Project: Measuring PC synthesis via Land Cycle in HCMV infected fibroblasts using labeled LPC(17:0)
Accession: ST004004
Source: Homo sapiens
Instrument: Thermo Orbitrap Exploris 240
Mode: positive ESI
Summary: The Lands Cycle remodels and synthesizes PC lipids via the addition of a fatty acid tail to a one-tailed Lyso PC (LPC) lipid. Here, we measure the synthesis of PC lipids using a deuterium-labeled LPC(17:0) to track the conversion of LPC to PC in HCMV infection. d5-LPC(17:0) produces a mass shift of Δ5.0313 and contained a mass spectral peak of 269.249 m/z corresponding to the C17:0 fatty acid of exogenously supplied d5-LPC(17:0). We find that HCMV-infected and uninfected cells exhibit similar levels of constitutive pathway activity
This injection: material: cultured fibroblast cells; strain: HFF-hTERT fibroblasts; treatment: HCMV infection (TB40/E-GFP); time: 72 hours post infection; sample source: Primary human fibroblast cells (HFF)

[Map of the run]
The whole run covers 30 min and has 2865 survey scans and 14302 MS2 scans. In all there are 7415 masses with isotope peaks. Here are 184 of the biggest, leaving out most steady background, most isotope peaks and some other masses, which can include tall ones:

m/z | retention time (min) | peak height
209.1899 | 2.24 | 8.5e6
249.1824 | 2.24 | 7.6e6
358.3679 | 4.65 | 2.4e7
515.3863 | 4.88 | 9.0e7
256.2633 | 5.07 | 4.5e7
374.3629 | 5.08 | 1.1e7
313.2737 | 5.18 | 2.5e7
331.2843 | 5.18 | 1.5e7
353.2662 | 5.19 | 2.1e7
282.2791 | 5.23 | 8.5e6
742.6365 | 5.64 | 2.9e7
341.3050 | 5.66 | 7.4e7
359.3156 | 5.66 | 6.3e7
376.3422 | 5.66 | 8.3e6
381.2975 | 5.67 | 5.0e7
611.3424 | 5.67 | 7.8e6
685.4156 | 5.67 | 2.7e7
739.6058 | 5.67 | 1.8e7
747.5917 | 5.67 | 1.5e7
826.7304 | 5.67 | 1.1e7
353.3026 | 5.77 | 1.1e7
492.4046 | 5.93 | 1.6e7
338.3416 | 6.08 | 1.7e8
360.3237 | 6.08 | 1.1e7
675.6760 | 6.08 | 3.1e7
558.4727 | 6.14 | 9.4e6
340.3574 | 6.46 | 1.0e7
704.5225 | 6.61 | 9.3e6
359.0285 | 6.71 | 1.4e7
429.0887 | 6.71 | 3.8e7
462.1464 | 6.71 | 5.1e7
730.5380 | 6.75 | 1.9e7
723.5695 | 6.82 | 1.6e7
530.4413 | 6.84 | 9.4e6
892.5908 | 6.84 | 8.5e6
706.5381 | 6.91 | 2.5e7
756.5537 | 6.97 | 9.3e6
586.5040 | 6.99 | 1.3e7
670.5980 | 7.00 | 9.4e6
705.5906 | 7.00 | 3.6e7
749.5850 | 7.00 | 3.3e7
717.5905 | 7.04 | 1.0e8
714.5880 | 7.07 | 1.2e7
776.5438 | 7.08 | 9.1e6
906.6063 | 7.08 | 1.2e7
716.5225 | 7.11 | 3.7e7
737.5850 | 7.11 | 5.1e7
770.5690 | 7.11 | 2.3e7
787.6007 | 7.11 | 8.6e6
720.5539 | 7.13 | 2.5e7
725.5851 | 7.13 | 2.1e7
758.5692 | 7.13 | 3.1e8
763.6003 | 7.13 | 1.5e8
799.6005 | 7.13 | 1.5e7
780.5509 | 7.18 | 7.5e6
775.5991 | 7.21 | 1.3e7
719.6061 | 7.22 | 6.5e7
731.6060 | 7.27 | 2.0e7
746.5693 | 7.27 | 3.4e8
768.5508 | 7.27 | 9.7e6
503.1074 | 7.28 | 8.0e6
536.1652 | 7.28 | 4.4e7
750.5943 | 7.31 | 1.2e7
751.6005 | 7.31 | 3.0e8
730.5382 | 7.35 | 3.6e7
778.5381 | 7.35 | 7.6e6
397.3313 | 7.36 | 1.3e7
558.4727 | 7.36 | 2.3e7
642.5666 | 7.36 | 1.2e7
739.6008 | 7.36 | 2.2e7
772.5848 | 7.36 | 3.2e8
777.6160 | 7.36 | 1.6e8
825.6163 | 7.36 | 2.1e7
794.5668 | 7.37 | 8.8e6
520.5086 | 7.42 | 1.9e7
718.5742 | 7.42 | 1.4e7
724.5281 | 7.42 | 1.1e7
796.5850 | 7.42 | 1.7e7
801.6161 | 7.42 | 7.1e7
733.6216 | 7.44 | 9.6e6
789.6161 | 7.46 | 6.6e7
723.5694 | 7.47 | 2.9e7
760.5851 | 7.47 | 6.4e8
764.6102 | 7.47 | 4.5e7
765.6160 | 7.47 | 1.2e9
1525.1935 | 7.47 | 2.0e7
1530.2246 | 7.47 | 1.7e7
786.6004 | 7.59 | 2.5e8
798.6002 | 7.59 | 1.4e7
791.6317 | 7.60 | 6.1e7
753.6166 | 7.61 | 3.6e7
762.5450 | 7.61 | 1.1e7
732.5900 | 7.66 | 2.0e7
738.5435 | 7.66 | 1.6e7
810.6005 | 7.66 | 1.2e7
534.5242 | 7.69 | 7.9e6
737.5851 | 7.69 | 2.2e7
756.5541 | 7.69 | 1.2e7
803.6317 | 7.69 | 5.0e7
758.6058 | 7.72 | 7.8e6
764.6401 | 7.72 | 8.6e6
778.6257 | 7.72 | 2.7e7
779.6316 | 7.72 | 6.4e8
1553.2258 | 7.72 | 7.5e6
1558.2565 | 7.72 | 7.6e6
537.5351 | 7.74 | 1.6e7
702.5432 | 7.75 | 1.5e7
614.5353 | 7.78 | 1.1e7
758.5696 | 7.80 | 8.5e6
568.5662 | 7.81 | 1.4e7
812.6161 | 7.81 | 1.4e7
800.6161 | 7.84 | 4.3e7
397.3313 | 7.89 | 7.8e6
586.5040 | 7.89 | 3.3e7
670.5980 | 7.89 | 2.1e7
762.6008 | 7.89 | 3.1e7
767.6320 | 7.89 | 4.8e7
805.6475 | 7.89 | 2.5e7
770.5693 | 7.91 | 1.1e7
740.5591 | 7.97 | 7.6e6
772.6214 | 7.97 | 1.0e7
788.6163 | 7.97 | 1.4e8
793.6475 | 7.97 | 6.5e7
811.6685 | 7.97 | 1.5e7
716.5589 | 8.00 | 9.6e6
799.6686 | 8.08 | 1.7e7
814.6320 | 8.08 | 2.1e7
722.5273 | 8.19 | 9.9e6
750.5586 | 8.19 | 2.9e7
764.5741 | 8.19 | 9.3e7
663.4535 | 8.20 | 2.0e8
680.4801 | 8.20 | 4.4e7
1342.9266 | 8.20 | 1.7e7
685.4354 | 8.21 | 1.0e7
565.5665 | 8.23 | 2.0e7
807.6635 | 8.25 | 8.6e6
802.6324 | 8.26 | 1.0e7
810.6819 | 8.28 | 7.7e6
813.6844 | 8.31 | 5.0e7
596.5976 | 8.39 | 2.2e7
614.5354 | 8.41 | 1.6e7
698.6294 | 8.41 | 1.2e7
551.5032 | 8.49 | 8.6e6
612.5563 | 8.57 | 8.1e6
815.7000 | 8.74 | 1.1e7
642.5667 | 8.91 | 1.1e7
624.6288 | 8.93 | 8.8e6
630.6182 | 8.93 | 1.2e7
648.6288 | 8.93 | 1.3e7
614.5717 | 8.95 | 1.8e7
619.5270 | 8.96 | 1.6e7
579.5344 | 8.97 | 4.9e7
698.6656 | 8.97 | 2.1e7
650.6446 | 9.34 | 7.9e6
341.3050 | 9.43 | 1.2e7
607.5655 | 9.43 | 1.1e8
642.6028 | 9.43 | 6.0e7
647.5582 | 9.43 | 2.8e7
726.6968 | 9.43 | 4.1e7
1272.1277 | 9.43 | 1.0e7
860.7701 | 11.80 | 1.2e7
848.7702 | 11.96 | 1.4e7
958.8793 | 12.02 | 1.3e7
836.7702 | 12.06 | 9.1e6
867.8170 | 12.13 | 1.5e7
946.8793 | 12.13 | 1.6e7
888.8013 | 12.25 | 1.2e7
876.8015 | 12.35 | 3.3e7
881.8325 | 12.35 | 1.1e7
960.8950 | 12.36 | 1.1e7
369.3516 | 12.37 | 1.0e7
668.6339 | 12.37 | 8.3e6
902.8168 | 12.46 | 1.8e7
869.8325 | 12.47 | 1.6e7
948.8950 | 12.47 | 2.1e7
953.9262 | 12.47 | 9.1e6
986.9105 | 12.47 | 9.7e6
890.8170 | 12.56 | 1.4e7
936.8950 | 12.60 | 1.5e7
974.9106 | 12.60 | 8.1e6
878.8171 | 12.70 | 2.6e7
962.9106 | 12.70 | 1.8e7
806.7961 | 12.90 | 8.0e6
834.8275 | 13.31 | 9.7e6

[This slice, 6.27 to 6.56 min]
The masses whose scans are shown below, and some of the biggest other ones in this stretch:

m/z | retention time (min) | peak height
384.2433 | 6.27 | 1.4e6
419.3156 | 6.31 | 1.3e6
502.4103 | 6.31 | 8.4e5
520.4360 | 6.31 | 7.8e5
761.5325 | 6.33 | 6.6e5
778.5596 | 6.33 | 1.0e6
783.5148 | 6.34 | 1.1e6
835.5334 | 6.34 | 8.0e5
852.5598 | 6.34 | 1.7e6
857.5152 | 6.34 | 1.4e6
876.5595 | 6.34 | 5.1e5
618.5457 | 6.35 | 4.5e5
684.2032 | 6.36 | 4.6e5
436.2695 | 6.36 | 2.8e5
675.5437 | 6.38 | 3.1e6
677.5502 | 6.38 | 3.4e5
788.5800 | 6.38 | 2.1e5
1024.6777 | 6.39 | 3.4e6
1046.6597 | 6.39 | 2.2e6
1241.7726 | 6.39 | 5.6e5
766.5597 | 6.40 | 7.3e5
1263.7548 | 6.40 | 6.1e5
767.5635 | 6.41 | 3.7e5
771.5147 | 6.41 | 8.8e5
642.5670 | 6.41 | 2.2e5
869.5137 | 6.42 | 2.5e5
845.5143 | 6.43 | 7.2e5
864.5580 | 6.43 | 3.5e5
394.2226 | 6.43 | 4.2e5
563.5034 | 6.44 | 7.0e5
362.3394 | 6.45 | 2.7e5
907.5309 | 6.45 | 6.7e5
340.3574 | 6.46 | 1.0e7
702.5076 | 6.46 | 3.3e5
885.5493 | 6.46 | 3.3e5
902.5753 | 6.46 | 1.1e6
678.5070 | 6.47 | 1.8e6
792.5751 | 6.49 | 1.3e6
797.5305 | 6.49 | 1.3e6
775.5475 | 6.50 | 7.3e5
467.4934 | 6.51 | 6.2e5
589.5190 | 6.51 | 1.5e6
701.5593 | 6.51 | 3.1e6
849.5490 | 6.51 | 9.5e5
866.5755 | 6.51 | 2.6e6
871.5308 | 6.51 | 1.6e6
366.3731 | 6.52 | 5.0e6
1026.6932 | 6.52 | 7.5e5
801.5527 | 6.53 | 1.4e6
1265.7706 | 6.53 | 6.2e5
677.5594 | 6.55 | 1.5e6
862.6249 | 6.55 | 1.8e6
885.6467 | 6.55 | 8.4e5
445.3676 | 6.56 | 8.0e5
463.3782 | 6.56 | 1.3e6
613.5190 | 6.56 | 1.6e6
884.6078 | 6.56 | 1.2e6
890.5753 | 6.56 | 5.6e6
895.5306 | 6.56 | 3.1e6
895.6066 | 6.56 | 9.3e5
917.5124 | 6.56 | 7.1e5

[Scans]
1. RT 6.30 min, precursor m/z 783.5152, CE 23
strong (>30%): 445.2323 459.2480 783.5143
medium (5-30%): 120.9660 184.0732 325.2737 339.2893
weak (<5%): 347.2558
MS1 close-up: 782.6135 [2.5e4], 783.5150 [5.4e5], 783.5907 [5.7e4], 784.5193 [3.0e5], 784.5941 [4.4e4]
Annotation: Best ion formula, uncertain: C41H77NaO10P+.
Fragment ions: 325.2737 = C20H37O3+; 339.2893 = C21H39O3+; 347.2558 = C20H36NaO3+; 445.2323 = C20H39NaO7P+; 459.2480 = C21H41NaO7P+; 783.5143 = C41H77NaO10P+ precursor

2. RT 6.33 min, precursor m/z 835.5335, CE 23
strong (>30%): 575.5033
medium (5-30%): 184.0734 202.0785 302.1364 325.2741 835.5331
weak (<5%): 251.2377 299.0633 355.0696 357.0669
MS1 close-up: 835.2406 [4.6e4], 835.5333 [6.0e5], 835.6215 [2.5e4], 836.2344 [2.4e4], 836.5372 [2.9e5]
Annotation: Likely formula C43H79O13P ([M+H]+, ion C43H80O13P+). Estimated probability 0.74.
Fragment ions: 202.0785 = C16H10+•; 251.2377 = C17H31O+; 325.2741 = C20H37O3+; 575.5033 = C37H67O4+; 835.5331 = C43H80O13P+ precursor

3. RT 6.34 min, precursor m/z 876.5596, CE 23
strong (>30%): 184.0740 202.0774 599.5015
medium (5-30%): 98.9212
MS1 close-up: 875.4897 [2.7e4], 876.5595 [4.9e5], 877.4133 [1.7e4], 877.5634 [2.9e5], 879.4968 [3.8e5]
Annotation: Best ion formula, uncertain: C45H83NO13P+. This scan alone may not settle the call. Estimated probability 0.72.
Fragment ions: 184.0740 = C5H15NO4P+; 599.5015 = C39H67O4+

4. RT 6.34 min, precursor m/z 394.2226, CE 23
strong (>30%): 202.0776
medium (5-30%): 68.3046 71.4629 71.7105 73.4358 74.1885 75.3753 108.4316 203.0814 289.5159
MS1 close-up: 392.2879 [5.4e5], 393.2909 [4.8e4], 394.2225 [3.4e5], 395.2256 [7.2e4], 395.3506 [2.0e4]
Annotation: Best ion formula, uncertain: C21H32NO6+. This scan alone may not settle the call.

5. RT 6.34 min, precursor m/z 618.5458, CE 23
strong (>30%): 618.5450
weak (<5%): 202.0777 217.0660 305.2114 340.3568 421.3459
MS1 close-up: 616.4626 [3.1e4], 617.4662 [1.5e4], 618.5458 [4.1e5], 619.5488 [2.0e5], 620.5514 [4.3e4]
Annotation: Best ion formula, uncertain: C39H72NO4+. Another ion of the same compound would help confirm this.

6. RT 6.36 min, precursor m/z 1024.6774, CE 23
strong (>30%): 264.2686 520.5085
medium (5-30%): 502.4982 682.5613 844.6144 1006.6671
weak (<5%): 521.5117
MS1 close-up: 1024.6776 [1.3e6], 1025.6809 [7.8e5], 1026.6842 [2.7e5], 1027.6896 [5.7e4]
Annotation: Composition C52H98NO18+; not identified further. Much of the strong signal is not assigned to this ion.

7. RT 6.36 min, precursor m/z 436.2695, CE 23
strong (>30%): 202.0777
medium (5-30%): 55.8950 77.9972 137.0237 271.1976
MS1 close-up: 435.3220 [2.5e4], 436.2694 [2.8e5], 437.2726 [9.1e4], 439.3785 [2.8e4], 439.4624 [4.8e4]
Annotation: Best ion formula, uncertain: C24H38NO6+. Estimated probability 0.61.
Fragment ions: 77.9972 = C4NO+; 137.0237 = C7H5O3+; 202.0777 = C16H10+•

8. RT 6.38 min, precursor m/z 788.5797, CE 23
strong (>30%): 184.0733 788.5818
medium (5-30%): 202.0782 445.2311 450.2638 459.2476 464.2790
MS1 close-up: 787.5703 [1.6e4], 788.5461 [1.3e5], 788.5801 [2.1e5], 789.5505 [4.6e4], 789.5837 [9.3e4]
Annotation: Best ion formula, uncertain: C43H83NO9P+.
Fragment ions: 184.0733 = C5H15NO4P+; 788.5818 = C43H83NO9P+ precursor

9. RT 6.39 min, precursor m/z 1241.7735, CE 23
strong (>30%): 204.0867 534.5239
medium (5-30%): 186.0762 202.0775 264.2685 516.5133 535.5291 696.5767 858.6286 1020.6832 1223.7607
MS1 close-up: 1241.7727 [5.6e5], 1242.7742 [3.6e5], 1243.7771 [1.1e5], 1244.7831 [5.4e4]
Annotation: Composition C61H113N2O23+; not identified further. Estimated probability 0.91. Class: Sphingolipids.
Fragment ions: 186.0762 = C8H12NO4+; 204.0867 = C8H14NO5+; 264.2685 = C18H34N+; 516.5133 = C35H66NO+; 858.6286 = C47H88NO12+; 1020.6832 = C53H98NO17+; 1223.7607 = C61H111N2O22+ (H2O lost)

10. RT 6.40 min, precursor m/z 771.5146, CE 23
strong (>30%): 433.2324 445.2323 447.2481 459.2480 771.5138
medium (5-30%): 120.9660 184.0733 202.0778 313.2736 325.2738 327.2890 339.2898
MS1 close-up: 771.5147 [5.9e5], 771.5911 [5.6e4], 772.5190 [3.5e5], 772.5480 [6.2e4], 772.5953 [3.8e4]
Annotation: Best ion formula, uncertain: C40H77NaO10P+.
Fragment ions: 313.2736 = C19H37O3+; 325.2738 = C20H37O3+; 327.2890 = C20H39O3+; 339.2898 = C21H39O3+; 433.2324 = C19H39NaO7P+; 445.2323 = C20H39NaO7P+; 447.2481 = C20H41NaO7P+; 459.2480 = C21H41NaO7P+; 771.5138 = C40H77NaO10P+ precursor

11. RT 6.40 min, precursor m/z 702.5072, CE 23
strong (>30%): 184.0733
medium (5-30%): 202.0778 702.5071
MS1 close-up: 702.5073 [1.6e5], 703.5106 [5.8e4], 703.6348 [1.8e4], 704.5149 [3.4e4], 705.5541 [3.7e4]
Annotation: Lipid: PC 30:2 (C38H72NO8P, [M+H]+). Sum composition; the individual chains are not resolved.
Fragment ions: 184.0733 = C5H15NO4P+; 702.5071 = C38H73NO8P+ precursor

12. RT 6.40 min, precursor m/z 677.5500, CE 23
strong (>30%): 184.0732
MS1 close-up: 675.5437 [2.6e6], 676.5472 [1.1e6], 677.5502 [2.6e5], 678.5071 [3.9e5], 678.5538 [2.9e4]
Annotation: Likely the lipid SM 32:1;O2 (C37H75N2O6P, [M+H]+). The selected precursor is its M+2 isotope peak. Estimated probability 0.72.

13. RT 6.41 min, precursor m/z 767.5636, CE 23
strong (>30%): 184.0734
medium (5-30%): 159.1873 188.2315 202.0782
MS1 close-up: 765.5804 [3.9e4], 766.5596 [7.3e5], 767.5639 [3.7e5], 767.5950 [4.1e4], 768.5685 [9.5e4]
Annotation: Best ion formula, uncertain: C40H81NO10P+. The selected precursor is its M+1 isotope peak. Estimated probability 0.75.

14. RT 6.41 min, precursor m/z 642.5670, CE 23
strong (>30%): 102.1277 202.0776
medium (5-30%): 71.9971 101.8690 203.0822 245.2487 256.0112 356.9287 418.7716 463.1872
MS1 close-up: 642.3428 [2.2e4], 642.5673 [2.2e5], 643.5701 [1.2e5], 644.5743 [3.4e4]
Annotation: Best ion formula, uncertain: C38H76NO6+. This scan alone may not settle the call.

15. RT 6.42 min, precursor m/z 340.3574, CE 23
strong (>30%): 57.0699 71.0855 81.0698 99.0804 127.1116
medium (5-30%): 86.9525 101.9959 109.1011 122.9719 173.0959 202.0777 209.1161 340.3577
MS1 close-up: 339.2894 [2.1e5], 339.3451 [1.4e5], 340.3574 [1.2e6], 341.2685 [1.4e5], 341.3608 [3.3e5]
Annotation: Best ion formula, uncertain: C22H46NO+. Estimated probability 0.85.
Fragment ions: 57.0699 = C4H9+; 71.0855 = C5H11+; 81.0698 = C6H9+; 99.0804 = C6H11O+; 109.1011 = C8H13+; 127.1116 = C8H15O+; 340.3577 = C22H46NO+ precursor

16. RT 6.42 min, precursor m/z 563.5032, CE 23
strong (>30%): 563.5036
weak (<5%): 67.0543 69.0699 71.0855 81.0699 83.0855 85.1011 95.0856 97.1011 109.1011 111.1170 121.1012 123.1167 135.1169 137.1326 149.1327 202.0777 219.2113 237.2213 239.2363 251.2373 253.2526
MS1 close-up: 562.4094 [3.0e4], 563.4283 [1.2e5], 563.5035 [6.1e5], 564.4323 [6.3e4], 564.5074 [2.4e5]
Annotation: Composition C36H67O4+; not identified further. Estimated probability 1.00.
Fragment ions: 67.0543 = C5H7+; 69.0699 = C5H9+; 71.0855 = C5H11+; 81.0699 = C6H9+; 83.0855 = C6H11+; 85.1011 = C6H13+; 95.0856 = C7H11+; 97.1011 = C7H13+; 109.1011 = C8H13+; 111.1170 = C8H15+; 121.1012 = C9H13+; 123.1167 = C9H15+; 135.1169 = C10H15+; 137.1326 = C10H17+; 149.1327 = C11H17+; 219.2113 = C16H27+; 237.2213 = C16H29O+; 239.2363 = C16H31O+; 251.2373 = C17H31O+; 253.2526 = C17H33O+; 563.5036 = C36H67O4+ precursor

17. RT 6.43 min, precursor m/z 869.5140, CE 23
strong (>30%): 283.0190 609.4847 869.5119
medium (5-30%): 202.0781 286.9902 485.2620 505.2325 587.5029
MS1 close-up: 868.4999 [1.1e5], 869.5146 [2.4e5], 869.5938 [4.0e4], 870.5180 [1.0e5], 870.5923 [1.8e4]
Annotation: Best ion formula, uncertain: C44H79NaO13P+. Estimated probability 0.51.
Fragment ions: 283.0190 = C6H13NaO9P+; 505.2325 = C25H39NaO7P+; 587.5029 = C38H67O4+; 869.5119 = C44H79NaO13P+ precursor

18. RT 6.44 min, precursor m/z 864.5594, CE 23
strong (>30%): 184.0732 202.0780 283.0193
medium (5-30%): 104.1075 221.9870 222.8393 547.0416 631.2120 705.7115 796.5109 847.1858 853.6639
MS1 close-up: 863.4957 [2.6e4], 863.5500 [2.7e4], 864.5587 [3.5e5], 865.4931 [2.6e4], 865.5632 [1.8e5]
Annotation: Best ion formula, uncertain: C44H83NO13P+. Another ion of the same compound would help confirm this. Estimated probability 0.58.
Fragment ions: 104.1075 = C5H14NO+; 184.0732 = C5H15NO4P+; 796.5109 = C43H75NO10P+

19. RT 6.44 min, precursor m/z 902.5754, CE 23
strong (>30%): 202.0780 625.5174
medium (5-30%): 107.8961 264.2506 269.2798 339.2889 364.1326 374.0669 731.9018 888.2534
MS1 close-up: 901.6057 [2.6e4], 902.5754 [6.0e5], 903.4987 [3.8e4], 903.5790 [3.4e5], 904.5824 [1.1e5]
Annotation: Composition C47H85NO13P+; not identified further. Another ion of the same compound would help confirm this. Estimated probability 0.96.
Fragment ions: 339.2889 = C21H39O3+; 364.1326 = C25H18NO2+

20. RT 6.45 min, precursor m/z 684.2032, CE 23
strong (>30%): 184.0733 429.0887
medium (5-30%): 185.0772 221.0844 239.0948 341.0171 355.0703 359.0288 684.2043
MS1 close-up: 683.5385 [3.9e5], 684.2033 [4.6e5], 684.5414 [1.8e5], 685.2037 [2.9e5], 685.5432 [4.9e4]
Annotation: Reads as siloxane background ion. Estimated probability 0.95. The spectrum may be mixed.

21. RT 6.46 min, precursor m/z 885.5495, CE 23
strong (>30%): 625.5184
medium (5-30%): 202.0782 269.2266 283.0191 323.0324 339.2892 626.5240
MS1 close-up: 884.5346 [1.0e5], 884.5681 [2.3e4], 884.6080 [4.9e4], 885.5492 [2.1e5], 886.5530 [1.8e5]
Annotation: Comes out with scan 19, and together they fit one molecule, C47H81O13P, as [M+NH4]+ there and [M+H]+ here. That would make the ion C47H82O13P+.
Fragment ions: 269.2266 = C20H29+; 323.0324 = C14H12O7P+; 339.2892 = C21H39O3+; 625.5184 = C41H69O4+

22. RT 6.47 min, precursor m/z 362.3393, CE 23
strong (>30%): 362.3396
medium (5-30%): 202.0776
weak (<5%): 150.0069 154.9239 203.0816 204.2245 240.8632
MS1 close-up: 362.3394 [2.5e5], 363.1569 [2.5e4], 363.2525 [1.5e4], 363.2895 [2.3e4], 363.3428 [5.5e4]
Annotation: Composition C22H45NNaO+; not identified further. Another ion of the same compound would help confirm this.

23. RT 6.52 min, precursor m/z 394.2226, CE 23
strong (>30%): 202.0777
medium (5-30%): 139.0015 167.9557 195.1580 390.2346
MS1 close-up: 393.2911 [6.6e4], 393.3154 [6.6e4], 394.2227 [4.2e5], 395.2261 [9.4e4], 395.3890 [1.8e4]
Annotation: Best ion formula, uncertain: C21H32NO6+. This scan alone may not settle the call. Estimated probability 0.82.
Fragment ions: 202.0777 = C16H10+•

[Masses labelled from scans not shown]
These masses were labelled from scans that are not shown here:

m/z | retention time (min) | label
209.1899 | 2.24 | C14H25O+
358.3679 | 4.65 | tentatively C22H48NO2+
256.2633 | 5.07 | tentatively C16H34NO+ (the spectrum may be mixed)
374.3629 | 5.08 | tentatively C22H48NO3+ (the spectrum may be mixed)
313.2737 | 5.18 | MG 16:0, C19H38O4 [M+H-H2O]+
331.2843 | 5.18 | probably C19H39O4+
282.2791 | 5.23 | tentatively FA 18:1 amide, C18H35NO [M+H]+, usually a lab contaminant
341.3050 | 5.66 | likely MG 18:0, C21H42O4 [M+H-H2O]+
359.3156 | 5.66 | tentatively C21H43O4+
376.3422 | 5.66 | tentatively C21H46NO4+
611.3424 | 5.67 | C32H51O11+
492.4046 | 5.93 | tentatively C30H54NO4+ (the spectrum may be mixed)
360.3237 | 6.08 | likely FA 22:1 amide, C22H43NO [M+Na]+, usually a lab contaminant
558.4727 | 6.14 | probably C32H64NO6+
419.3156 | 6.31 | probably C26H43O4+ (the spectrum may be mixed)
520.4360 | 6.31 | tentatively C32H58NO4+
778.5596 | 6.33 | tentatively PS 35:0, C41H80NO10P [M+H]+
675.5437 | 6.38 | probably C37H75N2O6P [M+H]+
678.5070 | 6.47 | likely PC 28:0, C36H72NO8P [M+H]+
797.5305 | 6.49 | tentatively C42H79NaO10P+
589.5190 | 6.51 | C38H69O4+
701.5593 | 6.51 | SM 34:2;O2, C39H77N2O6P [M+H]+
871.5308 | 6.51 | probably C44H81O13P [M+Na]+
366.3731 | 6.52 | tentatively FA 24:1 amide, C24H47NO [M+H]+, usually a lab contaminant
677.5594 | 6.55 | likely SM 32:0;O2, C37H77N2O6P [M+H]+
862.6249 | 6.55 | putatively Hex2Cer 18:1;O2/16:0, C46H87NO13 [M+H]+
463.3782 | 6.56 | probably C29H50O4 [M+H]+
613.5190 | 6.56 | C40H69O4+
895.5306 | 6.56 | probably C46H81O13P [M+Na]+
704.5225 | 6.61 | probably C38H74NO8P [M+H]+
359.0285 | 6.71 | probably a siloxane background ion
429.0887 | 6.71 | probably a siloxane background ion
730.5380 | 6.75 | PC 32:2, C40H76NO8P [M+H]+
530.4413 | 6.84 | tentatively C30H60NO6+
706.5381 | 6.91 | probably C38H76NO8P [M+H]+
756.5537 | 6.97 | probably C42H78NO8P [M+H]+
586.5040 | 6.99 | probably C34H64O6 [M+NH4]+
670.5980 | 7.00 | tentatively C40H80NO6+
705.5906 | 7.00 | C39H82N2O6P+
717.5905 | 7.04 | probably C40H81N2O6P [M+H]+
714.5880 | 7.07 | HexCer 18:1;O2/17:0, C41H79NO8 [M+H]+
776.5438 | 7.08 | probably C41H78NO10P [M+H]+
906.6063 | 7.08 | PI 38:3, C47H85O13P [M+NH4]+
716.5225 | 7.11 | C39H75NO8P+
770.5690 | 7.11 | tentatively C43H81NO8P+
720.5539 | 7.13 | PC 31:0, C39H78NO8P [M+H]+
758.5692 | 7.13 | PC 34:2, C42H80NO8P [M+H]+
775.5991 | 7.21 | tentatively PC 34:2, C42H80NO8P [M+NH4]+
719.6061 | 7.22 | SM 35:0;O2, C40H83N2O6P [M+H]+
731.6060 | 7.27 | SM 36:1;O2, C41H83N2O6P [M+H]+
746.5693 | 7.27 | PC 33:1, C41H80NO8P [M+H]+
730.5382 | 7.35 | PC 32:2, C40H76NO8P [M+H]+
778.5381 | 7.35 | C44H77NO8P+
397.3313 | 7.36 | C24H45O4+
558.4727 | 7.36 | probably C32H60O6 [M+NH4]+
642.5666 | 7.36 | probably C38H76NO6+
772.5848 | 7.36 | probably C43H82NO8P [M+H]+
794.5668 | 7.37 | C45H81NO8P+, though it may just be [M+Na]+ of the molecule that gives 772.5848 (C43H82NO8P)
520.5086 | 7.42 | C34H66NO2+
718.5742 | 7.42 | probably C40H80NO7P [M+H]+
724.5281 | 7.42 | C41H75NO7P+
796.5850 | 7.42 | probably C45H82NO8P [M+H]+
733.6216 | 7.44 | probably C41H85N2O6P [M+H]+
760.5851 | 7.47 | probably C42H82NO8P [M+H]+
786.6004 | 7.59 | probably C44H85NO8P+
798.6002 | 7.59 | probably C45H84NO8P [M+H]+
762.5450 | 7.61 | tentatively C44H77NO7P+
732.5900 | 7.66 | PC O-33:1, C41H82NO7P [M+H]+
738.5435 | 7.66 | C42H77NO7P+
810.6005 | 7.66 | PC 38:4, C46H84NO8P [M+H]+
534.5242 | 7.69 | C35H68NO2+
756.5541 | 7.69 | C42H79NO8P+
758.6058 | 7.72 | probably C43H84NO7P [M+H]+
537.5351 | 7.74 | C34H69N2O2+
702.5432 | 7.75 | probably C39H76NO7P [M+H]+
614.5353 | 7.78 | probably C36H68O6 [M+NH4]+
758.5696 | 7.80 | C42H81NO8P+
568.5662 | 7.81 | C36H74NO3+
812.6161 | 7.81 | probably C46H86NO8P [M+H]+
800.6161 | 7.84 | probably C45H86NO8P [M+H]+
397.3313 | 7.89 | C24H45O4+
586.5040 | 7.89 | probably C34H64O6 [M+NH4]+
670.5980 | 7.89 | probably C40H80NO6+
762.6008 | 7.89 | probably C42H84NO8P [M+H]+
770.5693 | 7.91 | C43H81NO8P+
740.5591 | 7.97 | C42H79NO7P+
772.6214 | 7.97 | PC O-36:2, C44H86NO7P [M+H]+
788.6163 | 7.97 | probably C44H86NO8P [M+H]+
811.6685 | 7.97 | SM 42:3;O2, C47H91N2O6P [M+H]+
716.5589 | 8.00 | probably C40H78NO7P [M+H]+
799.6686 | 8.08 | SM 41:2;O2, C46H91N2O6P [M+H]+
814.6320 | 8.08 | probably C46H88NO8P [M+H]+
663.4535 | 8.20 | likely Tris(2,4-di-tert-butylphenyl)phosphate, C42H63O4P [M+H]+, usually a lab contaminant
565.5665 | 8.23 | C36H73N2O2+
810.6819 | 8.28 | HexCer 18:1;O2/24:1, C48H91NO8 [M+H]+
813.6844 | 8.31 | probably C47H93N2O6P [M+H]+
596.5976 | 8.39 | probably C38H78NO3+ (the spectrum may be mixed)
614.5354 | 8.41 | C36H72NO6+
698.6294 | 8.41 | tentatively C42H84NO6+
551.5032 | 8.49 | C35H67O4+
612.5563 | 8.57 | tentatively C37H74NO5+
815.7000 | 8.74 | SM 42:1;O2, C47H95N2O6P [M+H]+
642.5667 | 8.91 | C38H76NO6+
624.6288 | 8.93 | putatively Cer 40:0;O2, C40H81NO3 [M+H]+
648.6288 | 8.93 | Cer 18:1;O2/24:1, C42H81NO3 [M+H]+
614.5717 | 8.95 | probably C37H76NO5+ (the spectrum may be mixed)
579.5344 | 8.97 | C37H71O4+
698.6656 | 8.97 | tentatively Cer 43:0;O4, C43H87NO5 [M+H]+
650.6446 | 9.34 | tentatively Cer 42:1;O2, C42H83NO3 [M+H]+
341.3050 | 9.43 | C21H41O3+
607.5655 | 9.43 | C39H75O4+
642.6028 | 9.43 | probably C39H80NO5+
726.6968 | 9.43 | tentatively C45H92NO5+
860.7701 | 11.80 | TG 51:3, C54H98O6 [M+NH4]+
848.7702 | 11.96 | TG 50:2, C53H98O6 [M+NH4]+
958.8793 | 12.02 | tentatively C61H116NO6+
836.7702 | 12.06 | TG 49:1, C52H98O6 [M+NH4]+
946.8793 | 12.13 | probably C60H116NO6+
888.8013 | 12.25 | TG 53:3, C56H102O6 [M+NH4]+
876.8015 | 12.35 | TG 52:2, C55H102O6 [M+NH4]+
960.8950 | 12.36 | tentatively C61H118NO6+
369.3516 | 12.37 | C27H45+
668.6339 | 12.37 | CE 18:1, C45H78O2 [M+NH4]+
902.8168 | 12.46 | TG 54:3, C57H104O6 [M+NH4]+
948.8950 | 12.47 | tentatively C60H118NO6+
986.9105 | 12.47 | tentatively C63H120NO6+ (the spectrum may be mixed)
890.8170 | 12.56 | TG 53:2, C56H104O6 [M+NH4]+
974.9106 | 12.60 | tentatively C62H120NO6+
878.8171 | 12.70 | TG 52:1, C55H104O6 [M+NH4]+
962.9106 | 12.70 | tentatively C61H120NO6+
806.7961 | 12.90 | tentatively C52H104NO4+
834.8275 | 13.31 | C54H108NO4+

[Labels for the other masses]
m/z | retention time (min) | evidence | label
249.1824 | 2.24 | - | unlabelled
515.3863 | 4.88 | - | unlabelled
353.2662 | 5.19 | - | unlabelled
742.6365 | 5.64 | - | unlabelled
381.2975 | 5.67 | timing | probably [M+Na]+ of the molecule that gives 359.3156 (tentatively C21H42O4)
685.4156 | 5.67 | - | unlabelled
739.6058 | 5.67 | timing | probably [2M+Na]+ of the molecule that gives 341.3050 (likely MG 18:0)
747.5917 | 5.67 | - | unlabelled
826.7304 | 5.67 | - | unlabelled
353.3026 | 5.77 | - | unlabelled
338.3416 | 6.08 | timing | probably [M+H]+ of the molecule that gives 360.3237 (likely FA 22:1 amide), usually a lab contaminant
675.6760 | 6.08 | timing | probably [2M+H]+ of the molecule that gives 360.3237 (likely FA 22:1 amide), usually a lab contaminant
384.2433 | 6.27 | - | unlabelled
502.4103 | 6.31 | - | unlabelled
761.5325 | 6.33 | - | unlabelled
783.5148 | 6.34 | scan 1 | tentatively C41H77NaO10P+
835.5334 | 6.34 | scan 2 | probably C43H79O13P [M+H]+
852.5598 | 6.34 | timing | probably [M+NH4]+ of the molecule that gives 835.5334 (C43H79O13P)
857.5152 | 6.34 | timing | probably [M+Na]+ of the molecule that gives 835.5334 (C43H79O13P)
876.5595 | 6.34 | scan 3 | tentatively C45H83NO13P+
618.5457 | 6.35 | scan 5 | tentatively C39H72NO4+
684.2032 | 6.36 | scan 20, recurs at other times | probably a siloxane background ion (perhaps background, or a peak's tail)
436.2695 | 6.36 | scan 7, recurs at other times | tentatively C24H38NO6+ (perhaps background, or a peak's tail)
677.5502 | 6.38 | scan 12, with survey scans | probably an isotope peak of 675.5437
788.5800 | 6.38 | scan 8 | tentatively C43H83NO9P+
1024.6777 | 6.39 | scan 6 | probably C52H98NO18+ (the spectrum may be mixed)
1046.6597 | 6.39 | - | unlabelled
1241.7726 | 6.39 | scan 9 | C61H113N2O23+
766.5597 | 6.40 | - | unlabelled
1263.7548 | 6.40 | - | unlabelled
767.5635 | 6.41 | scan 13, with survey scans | probably an isotope peak of 766.5597
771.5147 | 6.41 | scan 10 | tentatively C40H77NaO10P+
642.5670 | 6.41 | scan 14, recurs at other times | tentatively C38H76NO6+ (perhaps background, or a peak's tail)
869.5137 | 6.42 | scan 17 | tentatively C44H79NaO13P+
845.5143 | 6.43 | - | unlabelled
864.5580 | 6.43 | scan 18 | tentatively C44H83NO13P+
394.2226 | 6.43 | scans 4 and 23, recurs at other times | tentatively C21H32NO6+ (perhaps background, or a peak's tail)
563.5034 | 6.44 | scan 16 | C36H67O4+
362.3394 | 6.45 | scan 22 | probably C22H45NNaO+
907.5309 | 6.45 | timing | probably [M+Na]+ of the molecule that gives 885.5493 (C47H81O13P)
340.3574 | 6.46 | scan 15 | tentatively C22H46NO+
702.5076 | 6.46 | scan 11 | PC 30:2, C38H72NO8P [M+H]+
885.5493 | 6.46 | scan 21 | probably C47H81O13P [M+H]+
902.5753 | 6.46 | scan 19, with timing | probably [M+NH4]+ of the molecule that gives 885.5493 (C47H81O13P)
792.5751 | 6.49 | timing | probably [M+NH4]+ of the molecule that gives 797.5305 (tentatively C42H79O10P)
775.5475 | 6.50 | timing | probably [M+H]+ of the molecule that gives 797.5305 (tentatively C42H79O10P)
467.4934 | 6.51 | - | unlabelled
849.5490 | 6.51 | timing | probably [M+H]+ of the molecule that gives 871.5308 (C44H81O13P)
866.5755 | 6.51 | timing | probably [M+NH4]+ of the molecule that gives 871.5308 (C44H81O13P)
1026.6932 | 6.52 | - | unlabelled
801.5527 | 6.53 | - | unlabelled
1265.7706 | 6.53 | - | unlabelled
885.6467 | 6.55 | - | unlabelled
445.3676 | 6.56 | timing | probably [M+H-H2O]+ of the molecule that gives 463.3782 (C29H50O4)
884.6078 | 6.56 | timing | probably [M+Na]+ of the molecule that gives 862.6249 (putatively Hex2Cer 18:1;O2/16:0)
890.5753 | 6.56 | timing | probably [M+NH4]+ of the molecule that gives 895.5306 (C46H81O13P)
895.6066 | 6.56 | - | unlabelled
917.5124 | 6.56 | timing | probably [M+2Na-H]+ of the molecule that gives 895.5306 (C46H81O13P)
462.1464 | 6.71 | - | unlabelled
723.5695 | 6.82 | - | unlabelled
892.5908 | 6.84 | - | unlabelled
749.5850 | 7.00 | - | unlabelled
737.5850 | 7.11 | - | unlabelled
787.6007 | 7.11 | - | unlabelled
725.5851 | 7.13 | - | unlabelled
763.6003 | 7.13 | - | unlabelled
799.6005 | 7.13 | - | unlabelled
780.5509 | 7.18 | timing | probably [M+Na]+ of the molecule that gives 758.5692 (PC 34:2)
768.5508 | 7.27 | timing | probably [M+Na]+ of the molecule that gives 746.5693 (PC 33:1)
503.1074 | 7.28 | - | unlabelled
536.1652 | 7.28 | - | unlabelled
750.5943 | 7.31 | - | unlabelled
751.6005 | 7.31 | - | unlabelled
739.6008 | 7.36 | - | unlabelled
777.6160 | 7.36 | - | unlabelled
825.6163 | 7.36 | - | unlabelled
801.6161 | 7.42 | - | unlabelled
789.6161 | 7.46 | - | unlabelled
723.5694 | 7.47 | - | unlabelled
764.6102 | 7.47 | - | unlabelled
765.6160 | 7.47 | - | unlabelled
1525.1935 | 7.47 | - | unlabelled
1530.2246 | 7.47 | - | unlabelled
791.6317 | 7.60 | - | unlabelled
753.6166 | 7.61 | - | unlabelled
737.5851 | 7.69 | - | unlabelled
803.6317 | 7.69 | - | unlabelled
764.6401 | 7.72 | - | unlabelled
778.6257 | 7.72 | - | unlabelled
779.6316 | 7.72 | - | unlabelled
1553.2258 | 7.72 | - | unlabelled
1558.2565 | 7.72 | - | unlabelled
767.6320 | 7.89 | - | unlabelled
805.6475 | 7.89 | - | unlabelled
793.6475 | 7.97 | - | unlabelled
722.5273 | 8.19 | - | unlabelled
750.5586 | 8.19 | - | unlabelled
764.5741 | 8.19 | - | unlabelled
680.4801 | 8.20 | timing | probably [M+NH4]+ of the molecule that gives 663.4535 (likely Tris(2,4-di-tert-butylphenyl)phosphate), usually a lab contaminant
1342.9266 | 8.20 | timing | probably [2M+NH4]+ of the molecule that gives 663.4535 (likely Tris(2,4-di-tert-butylphenyl)phosphate), usually a lab contaminant
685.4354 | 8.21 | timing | probably [M+Na]+ of the molecule that gives 663.4535 (likely Tris(2,4-di-tert-butylphenyl)phosphate), usually a lab contaminant
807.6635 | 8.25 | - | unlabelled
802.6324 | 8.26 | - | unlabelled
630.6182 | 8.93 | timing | probably [M+H-H2O]+ of the molecule that gives 648.6288 (Cer 18:1;O2/24:1)
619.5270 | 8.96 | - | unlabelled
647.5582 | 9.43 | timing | probably [M+Na]+ of the molecule that gives 642.6028 (C39H76O5)
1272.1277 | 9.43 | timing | probably [2M+Na]+ of the molecule that gives 642.6028 (C39H76O5)
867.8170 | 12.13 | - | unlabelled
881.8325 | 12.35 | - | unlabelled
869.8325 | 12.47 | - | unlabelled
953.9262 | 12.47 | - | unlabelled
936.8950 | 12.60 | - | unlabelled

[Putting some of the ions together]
- At 5.66 min, 2 masses probably come from one molecule, likely MG 18:0 (C21H42O4): 341.3050 [M+H-H2O]+ and 739.6058 [2M+Na]+.
- At 5.66 min, 2 masses probably come from one molecule, C21H42O4: 359.3156 [M+H]+ and 381.2975 [M+Na]+.
- At 6.08 min, 3 masses probably come from one molecule, likely FA 22:1 amide (C22H43NO), usually a lab contaminant: 360.3237 [M+Na]+, 338.3416 [M+H]+ and 675.6760 [2M+H]+.
- At 6.34 min, 3 masses probably come from one molecule, C43H79O13P: 835.5334 [M+H]+, 857.5152 [M+Na]+ and 852.5598 [M+NH4]+.
- At 6.46 min, 3 masses probably come from one molecule, C47H81O13P: 885.5493 [M+H]+, 907.5309 [M+Na]+ and 902.5753 [M+NH4]+.
- At 6.49 min, 3 masses probably come from one molecule, C42H79O10P: 797.5305 [M+Na]+, 775.5475 [M+H]+ and 792.5751 [M+NH4]+.
- At 6.51 min, 3 masses probably come from one molecule, C44H81O13P: 871.5308 [M+Na]+, 849.5490 [M+H]+ and 866.5755 [M+NH4]+.
- At 6.55 min, 2 masses probably come from one molecule, putatively Hex2Cer 18:1;O2/16:0 (C46H87NO13): 862.6249 [M+H]+ and 884.6078 [M+Na]+.
- At 6.56 min, 3 masses probably come from one molecule, C46H81O13P: 895.5306 [M+Na]+, 890.5753 [M+NH4]+ and 917.5124 [M+2Na-H]+.
- At 6.56 min, 2 masses probably come from one molecule, C29H50O4: 463.3782 [M+H]+ and 445.3676 [M+H-H2O]+.
- At 7.13 min, 2 masses probably come from one molecule, PC 34:2 (C42H80NO8P): 758.5692 [M+H]+ and 780.5509 [M+Na]+.
- At 7.27 min, 2 masses probably come from one molecule, PC 33:1 (C41H80NO8P): 746.5693 [M+H]+ and 768.5508 [M+Na]+.
- At 8.20 min, 4 masses probably come from one molecule, likely Tris(2,4-di-tert-butylphenyl)phosphate (C42H63O4P), usually a lab contaminant: 663.4535 [M+H]+, 685.4354 [M+Na]+, 680.4801 [M+NH4]+ and 1342.9266 [2M+NH4]+.
- At 8.93 min, 2 masses probably come from one molecule, Cer 18:1;O2/24:1 (C42H81NO3): 648.6288 [M+H]+ and 630.6182 [M+H-H2O]+.
- At 9.43 min, 3 masses probably come from one molecule, C39H76O5: 642.6028 [M+NH4]+, 647.5582 [M+Na]+ and 1272.1277 [2M+Na]+.